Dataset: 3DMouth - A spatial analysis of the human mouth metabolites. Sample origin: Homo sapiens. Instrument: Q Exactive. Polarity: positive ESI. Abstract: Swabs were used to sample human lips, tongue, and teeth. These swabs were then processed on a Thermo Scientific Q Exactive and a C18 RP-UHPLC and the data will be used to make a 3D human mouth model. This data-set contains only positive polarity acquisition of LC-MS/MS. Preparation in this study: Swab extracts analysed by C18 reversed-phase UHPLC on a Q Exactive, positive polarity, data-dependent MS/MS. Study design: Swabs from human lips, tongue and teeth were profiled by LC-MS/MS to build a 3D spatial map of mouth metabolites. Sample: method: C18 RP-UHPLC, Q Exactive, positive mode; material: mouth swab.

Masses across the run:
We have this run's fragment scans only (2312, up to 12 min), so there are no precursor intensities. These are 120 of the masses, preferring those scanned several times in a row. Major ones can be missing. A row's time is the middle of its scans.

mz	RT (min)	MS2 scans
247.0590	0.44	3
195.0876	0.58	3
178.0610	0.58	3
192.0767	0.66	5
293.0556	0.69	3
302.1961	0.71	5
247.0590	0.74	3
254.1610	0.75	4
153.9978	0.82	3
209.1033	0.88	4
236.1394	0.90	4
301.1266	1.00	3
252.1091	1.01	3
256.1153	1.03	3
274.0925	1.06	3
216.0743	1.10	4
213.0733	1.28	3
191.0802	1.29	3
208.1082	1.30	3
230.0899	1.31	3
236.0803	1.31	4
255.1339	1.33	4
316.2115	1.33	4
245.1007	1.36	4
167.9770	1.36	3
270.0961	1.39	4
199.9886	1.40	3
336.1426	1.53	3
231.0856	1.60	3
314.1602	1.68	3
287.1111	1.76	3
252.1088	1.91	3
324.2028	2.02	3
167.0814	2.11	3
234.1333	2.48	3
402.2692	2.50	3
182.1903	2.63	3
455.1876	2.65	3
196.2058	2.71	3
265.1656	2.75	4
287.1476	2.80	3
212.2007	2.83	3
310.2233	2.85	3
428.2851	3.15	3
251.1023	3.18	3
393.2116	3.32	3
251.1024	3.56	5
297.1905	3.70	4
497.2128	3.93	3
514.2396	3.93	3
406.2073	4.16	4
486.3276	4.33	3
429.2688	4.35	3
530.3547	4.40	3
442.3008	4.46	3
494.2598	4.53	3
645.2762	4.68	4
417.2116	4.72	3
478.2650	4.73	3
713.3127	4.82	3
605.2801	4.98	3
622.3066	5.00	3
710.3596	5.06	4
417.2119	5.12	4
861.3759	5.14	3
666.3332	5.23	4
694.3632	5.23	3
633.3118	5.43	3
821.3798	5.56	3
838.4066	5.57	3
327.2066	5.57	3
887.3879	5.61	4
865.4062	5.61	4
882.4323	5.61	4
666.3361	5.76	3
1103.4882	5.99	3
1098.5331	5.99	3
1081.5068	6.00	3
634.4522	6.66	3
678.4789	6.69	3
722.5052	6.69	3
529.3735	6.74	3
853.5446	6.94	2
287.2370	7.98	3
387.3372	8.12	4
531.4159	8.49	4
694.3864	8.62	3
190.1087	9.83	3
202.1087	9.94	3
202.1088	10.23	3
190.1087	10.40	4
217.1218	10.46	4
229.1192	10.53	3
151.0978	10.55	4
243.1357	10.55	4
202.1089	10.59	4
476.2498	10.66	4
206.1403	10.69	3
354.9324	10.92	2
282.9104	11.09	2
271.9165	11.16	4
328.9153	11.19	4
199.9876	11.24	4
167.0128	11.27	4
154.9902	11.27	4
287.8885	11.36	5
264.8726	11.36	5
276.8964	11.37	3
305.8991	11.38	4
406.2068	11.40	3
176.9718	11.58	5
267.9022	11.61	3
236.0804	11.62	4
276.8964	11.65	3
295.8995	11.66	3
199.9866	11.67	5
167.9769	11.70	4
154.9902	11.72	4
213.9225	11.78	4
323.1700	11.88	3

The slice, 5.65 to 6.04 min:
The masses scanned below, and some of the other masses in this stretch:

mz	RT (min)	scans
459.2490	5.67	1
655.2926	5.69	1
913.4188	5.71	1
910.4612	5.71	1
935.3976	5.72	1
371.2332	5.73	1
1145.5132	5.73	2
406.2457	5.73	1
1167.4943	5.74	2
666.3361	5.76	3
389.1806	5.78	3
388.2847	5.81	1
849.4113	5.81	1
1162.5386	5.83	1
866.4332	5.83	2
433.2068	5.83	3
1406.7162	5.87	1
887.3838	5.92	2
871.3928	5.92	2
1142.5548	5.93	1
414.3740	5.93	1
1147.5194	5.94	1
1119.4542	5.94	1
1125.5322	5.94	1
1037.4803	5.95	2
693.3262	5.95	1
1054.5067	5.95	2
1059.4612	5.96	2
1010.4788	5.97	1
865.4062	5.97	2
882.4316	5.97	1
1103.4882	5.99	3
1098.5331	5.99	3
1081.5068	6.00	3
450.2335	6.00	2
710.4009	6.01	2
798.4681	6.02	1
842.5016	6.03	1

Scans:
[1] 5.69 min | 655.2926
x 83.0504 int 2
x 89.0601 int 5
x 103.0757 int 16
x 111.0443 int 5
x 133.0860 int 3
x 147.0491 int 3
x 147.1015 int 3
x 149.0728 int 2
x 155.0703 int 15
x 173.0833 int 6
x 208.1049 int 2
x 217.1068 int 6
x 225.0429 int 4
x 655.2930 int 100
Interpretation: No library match. No formula scored well. By mass alone: 89.0601 C4H9O2+.

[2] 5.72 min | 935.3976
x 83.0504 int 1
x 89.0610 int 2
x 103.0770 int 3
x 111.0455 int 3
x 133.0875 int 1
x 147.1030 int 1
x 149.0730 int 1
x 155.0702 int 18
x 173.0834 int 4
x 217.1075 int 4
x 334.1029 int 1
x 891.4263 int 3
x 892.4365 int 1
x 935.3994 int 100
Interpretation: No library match. No formula scored well. By mass alone: 103.0770 C5H11O2+, 89.0610 C4H9O2+.

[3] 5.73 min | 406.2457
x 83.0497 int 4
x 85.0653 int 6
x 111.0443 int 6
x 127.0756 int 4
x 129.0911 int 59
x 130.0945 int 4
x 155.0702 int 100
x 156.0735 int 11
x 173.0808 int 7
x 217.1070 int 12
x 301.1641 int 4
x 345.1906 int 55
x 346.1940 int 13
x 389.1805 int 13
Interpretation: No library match. Candidate ion formulas, none certain: C19H36NO8+ 0.23.

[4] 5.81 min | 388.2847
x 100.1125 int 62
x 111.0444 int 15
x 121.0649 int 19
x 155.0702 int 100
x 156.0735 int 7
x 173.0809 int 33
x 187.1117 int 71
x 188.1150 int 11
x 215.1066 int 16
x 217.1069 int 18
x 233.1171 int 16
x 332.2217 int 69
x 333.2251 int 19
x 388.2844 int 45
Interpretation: C24H38NO3+; most likely C24H37NO3 as [M+H]+. No structure assigned.
Peak formulas, by exact mass:
  100.1125: C6H14N+
  111.0444: C6H7O2+
  121.0649: C8H9O+
  187.1117: C13H15O+
  215.1066: C14H15O2+ (loss of C10H23NO)
  233.1171: C14H17O3+ (loss of C10H21N)
  332.2217: C20H30NO3+ (loss of C4H8)
  388.2844: precursor

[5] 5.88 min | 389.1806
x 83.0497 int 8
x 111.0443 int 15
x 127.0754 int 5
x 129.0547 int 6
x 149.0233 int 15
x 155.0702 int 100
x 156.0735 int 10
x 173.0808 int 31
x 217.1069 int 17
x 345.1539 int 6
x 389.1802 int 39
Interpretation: Tentatively 1,4,7,14,17-pentaoxacyclotricosane-8,13,18,23-tetrone, O=C1CCCCC(=O)OCCOC(=O)CCCCC(=O)OCCOCCO1 (C18H28O9, [M+H]+).
Ranked candidates for C18H28O9 [M+H]+:
  1,4,7,14,17-pentaoxacyclotricosane-8,13,18,23-tetrone, O=C1CCCCC(=O)OCCOC(=O)CCCCC(=O)OCCOCCO1 (65%)
  other (35%)
Peak formulas, by exact mass:
  83.0497: C5H7O+
  111.0443: C6H7O2+
  127.0754: C7H11O2+
  129.0547: C6H9O3+
  149.0233: C8H5O3+
  173.0808: C8H13O4+
  217.1069: C10H17O5+ (loss of C8H12O4)
  345.1539: C16H25O8+ (loss of C2H4O)
  389.1802: precursor

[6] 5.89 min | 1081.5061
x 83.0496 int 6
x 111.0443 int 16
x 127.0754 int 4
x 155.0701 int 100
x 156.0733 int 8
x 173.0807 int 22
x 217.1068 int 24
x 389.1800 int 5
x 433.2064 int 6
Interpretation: Best ion formula, uncertain: C50H81O25+.
Peak formulas, by exact mass:
  83.0496: C5H7O+
  111.0443: C6H7O2+
  127.0754: C7H11O2+
  173.0807: C8H13O4+
  217.1068: C10H17O5+

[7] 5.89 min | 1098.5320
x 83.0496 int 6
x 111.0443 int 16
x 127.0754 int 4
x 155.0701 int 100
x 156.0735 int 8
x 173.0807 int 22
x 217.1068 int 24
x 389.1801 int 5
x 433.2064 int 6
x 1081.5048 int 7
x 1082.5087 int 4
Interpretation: C50H84NO25+; most likely C50H80O25 as [M+NH4]+. No structure assigned.
Peak formulas, by exact mass:
  83.0496: C5H7O+
  111.0443: C6H7O2+
  127.0754: C7H11O2+
  173.0807: C8H13O4+
  217.1068: C10H17O5+
  1081.5048: C50H81O25+ (loss of NH3)
  1082.5087: C49H80NO25+ (loss of CH4)

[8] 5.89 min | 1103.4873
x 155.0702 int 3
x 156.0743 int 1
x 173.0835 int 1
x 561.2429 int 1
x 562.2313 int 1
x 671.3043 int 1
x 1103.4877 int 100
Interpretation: Appears at about the same time as scan 7, and together they fit one molecule, C50H80O25, as [M+NH4]+ there and [M+Na]+ here. From this scan alone: Best ion formula, uncertain: C52H79O25+. A better scan would help confirm this.
Ranked candidates for C52H78O25 [M+H]+:
  COCC1OC(OC2C(COCc3ccccc3)OC(C)C(OC)C2OC)C(OC)C(OC)C1OC1OC(CO)C(OC2OC(CO)C(OC3OC4COC(c5ccccc5)OC4C(O)C3O)C(O)C2O)C(OC)C1OC (11%)
  other (89%)

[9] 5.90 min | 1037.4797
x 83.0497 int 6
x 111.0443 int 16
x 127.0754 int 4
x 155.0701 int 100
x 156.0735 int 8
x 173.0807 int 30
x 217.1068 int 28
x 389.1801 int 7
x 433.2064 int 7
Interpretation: Best ion formula, uncertain: C48H77O24+.
Peak formulas, by exact mass:
  83.0497: C5H7O+
  111.0443: C6H7O2+
  127.0754: C7H11O2+
  173.0807: C8H13O4+
  217.1068: C10H17O5+

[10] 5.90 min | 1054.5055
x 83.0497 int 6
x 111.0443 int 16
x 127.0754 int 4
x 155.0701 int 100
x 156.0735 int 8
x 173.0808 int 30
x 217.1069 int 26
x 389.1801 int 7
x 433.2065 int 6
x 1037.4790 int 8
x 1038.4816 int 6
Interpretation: Best ion formula, uncertain: C48H80NO24+.
Peak formulas, by exact mass:
  83.0497: C5H7O+
  111.0443: C6H7O2+
  127.0754: C7H11O2+
  173.0808: C8H13O4+
  217.1069: C10H17O5+
  1037.4790: C48H77O24+ (loss of NH3)
  1038.4816: C47H76NO24+ (loss of CH4)

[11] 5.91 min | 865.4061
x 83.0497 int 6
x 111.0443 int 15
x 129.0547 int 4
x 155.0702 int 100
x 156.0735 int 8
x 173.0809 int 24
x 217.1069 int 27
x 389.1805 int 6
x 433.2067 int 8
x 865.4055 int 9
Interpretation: Best ion formula, uncertain: C40H65O20+.
Peak formulas, by exact mass:
  83.0497: C5H7O+
  111.0443: C6H7O2+
  129.0547: C6H9O3+
  173.0809: C8H13O4+
  217.1069: C10H17O5+
  389.1805: C18H29O9+
  865.4055: precursor

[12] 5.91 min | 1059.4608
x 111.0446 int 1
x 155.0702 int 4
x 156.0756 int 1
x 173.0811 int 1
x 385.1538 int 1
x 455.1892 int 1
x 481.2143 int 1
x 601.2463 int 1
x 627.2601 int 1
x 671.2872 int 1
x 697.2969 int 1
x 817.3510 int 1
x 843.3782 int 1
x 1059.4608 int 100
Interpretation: C48H76NaO24+; most likely C48H76O24 as [M+Na]+. No structure assigned. This ion alone may not settle the call.
Peak formulas, by exact mass:
  111.0446: C6H7O2+
  173.0811: C8H13O4+
  627.2601: C28H44NaO14+
  1059.4608: precursor

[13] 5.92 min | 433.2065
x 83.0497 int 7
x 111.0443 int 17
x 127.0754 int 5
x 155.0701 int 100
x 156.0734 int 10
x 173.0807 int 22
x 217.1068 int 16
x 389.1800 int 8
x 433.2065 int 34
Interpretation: Tentatively 1,4,7,14,17,20-hexaoxacyclohexacosane-8,13,21,26-tetrone, O=C1CCCCC(=O)OCCOCCOC(=O)CCCCC(=O)OCCOCCO1 (C20H32O10, [M+H]+). Class: Carboxylic acids and derivatives.
Ranked candidates for C20H32O10 [M+H]+:
  1,4,7,14,17,20-hexaoxacyclohexacosane-8,13,21,26-tetrone, O=C1CCCCC(=O)OCCOCCOC(=O)CCCCC(=O)OCCOCCO1 (67%)
  other (33%)
Peak formulas, by exact mass:
  83.0497: C5H7O+
  111.0443: C6H7O2+
  127.0754: C7H11O2+
  173.0807: C8H13O4+
  217.1068: C10H17O5+
  389.1800: C18H29O9+ (loss of C2H4O)
  433.2065: precursor

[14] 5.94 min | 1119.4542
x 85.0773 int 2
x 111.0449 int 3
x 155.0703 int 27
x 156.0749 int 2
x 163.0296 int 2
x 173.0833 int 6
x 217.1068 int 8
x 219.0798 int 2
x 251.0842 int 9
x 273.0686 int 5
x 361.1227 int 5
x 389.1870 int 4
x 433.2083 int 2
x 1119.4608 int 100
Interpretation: Elutes with scan 7, and the two masses fit one molecule, C50H80O25, as [M+NH4]+ there and [M+K]+ here. That would make the ion C50H80KO25+.
Peak formulas, by exact mass:
  111.0449: C6H7O2+
  217.1068: C10H17O5+
  389.1870: C24H30KO2+
  433.2083: C20H33O10+
  1119.4608: precursor

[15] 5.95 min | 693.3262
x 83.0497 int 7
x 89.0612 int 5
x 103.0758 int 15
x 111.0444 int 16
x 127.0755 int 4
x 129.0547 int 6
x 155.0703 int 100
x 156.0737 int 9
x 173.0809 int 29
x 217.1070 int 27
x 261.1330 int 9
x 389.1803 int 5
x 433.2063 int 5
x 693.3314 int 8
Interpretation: C32H53O16+; most likely C32H52O16 as [M+H]+. No structure assigned.
Peak formulas, by exact mass:
  83.0497: C5H7O+
  89.0612: C4H9O2+
  103.0758: C5H11O2+
  111.0444: C6H7O2+
  127.0755: C7H11O2+
  129.0547: C6H9O3+
  173.0809: C8H13O4+
  217.1070: C10H17O5+
  261.1330: C12H21O6+
  389.1803: C18H29O9+
  433.2063: C20H33O10+
  693.3314: precursor

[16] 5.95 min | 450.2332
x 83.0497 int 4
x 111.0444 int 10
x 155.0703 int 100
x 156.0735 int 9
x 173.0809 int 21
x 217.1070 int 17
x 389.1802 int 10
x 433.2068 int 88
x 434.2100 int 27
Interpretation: Likely 1,4,7,14,17,20-hexaoxacyclohexacosane-8,13,21,26-tetrone, O=C1CCCCC(=O)OCCOCCOC(=O)CCCCC(=O)OCCOCCO1 (C20H32O10, [M+NH4]+). Class: Carboxylic acids and derivatives.
Ranked candidates for C20H32O10 [M+NH4]+:
  1,4,7,14,17,20-hexaoxacyclohexacosane-8,13,21,26-tetrone, O=C1CCCCC(=O)OCCOCCOC(=O)CCCCC(=O)OCCOCCO1 (74%)
  other (26%)
Peak formulas, by exact mass:
  83.0497: C5H7O+
  111.0444: C6H7O2+
  173.0809: C8H13O4+
  217.1070: C10H17O5+
  389.1802: C18H29O9+ (loss of C2H7NO)
  433.2068: C20H33O10+ (loss of NH3)

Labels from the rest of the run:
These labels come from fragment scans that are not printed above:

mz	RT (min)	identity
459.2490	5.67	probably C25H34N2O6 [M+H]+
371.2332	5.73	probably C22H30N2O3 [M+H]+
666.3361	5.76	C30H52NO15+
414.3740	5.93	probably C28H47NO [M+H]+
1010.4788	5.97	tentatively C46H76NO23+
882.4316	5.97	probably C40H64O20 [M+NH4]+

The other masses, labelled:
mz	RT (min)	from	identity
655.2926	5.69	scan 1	unlabelled
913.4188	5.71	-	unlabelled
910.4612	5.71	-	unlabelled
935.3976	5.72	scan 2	unlabelled
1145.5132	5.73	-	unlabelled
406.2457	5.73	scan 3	unlabelled
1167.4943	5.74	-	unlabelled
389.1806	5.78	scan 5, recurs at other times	tentatively 1,4,7,14,17-pentaoxacyclotricosane-8,13,18,23-tetrone, C18H28O9 [M+H]+, usually a lab contaminant (perhaps background, or a peak's tail)
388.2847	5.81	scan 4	probably C24H37NO3 [M+H]+
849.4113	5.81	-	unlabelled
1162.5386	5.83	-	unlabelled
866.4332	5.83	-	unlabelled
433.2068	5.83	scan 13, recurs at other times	tentatively 1,4,7,14,17,20-hexaoxacyclohexacosane-8,13,21,26-tetrone, C20H32O10 [M+H]+, usually a lab contaminant (perhaps background, or a peak's tail)
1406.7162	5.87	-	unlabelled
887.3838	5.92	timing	probably [M+Na]+ of the molecule that gives 882.4316 (C40H64O20)
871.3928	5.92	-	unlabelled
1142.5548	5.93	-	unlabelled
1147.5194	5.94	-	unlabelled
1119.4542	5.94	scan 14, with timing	probably [M+K]+ of the molecule that gives 1098.5331 (C50H80O25)
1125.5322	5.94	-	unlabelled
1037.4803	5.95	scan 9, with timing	probably [M+H]+ of the molecule that gives 1059.4612 (C48H76O24)
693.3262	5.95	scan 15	probably C32H52O16 [M+H]+
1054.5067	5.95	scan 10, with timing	probably [M+NH4]+ of the molecule that gives 1059.4612 (C48H76O24)
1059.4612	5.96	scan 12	probably C48H76O24 [M+Na]+
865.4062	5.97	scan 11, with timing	probably [M+H]+ of the molecule that gives 882.4316 (C40H64O20)
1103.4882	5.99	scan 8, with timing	tentatively C52H79O25+, though it may just be [M+Na]+ of the molecule that gives 1098.5331 (C50H80O25)
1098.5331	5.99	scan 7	probably C50H80O25 [M+NH4]+
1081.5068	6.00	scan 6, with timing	probably [M+H]+ of the molecule that gives 1098.5331 (C50H80O25)
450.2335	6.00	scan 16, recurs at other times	likely 1,4,7,14,17,20-hexaoxacyclohexacosane-8,13,21,26-tetrone, C20H32O10 [M+NH4]+, usually a lab contaminant (perhaps background, or a peak's tail)
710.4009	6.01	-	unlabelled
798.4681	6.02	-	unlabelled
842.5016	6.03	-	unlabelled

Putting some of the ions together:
- At 5.96 min, 3 masses probably come from one molecule, C48H76O24: 1059.4612 [M+Na]+, 1037.4803 [M+H]+ and 1054.5067 [M+NH4]+.
- At 5.97 min, 3 masses probably come from one molecule, C40H64O20: 882.4316 [M+NH4]+, 865.4062 [M+H]+ and 887.3838 [M+Na]+.
- At 5.99 min, 3 masses probably come from one molecule, C50H80O25: 1098.5331 [M+NH4]+, 1081.5068 [M+H]+ and 1119.4542 [M+K]+.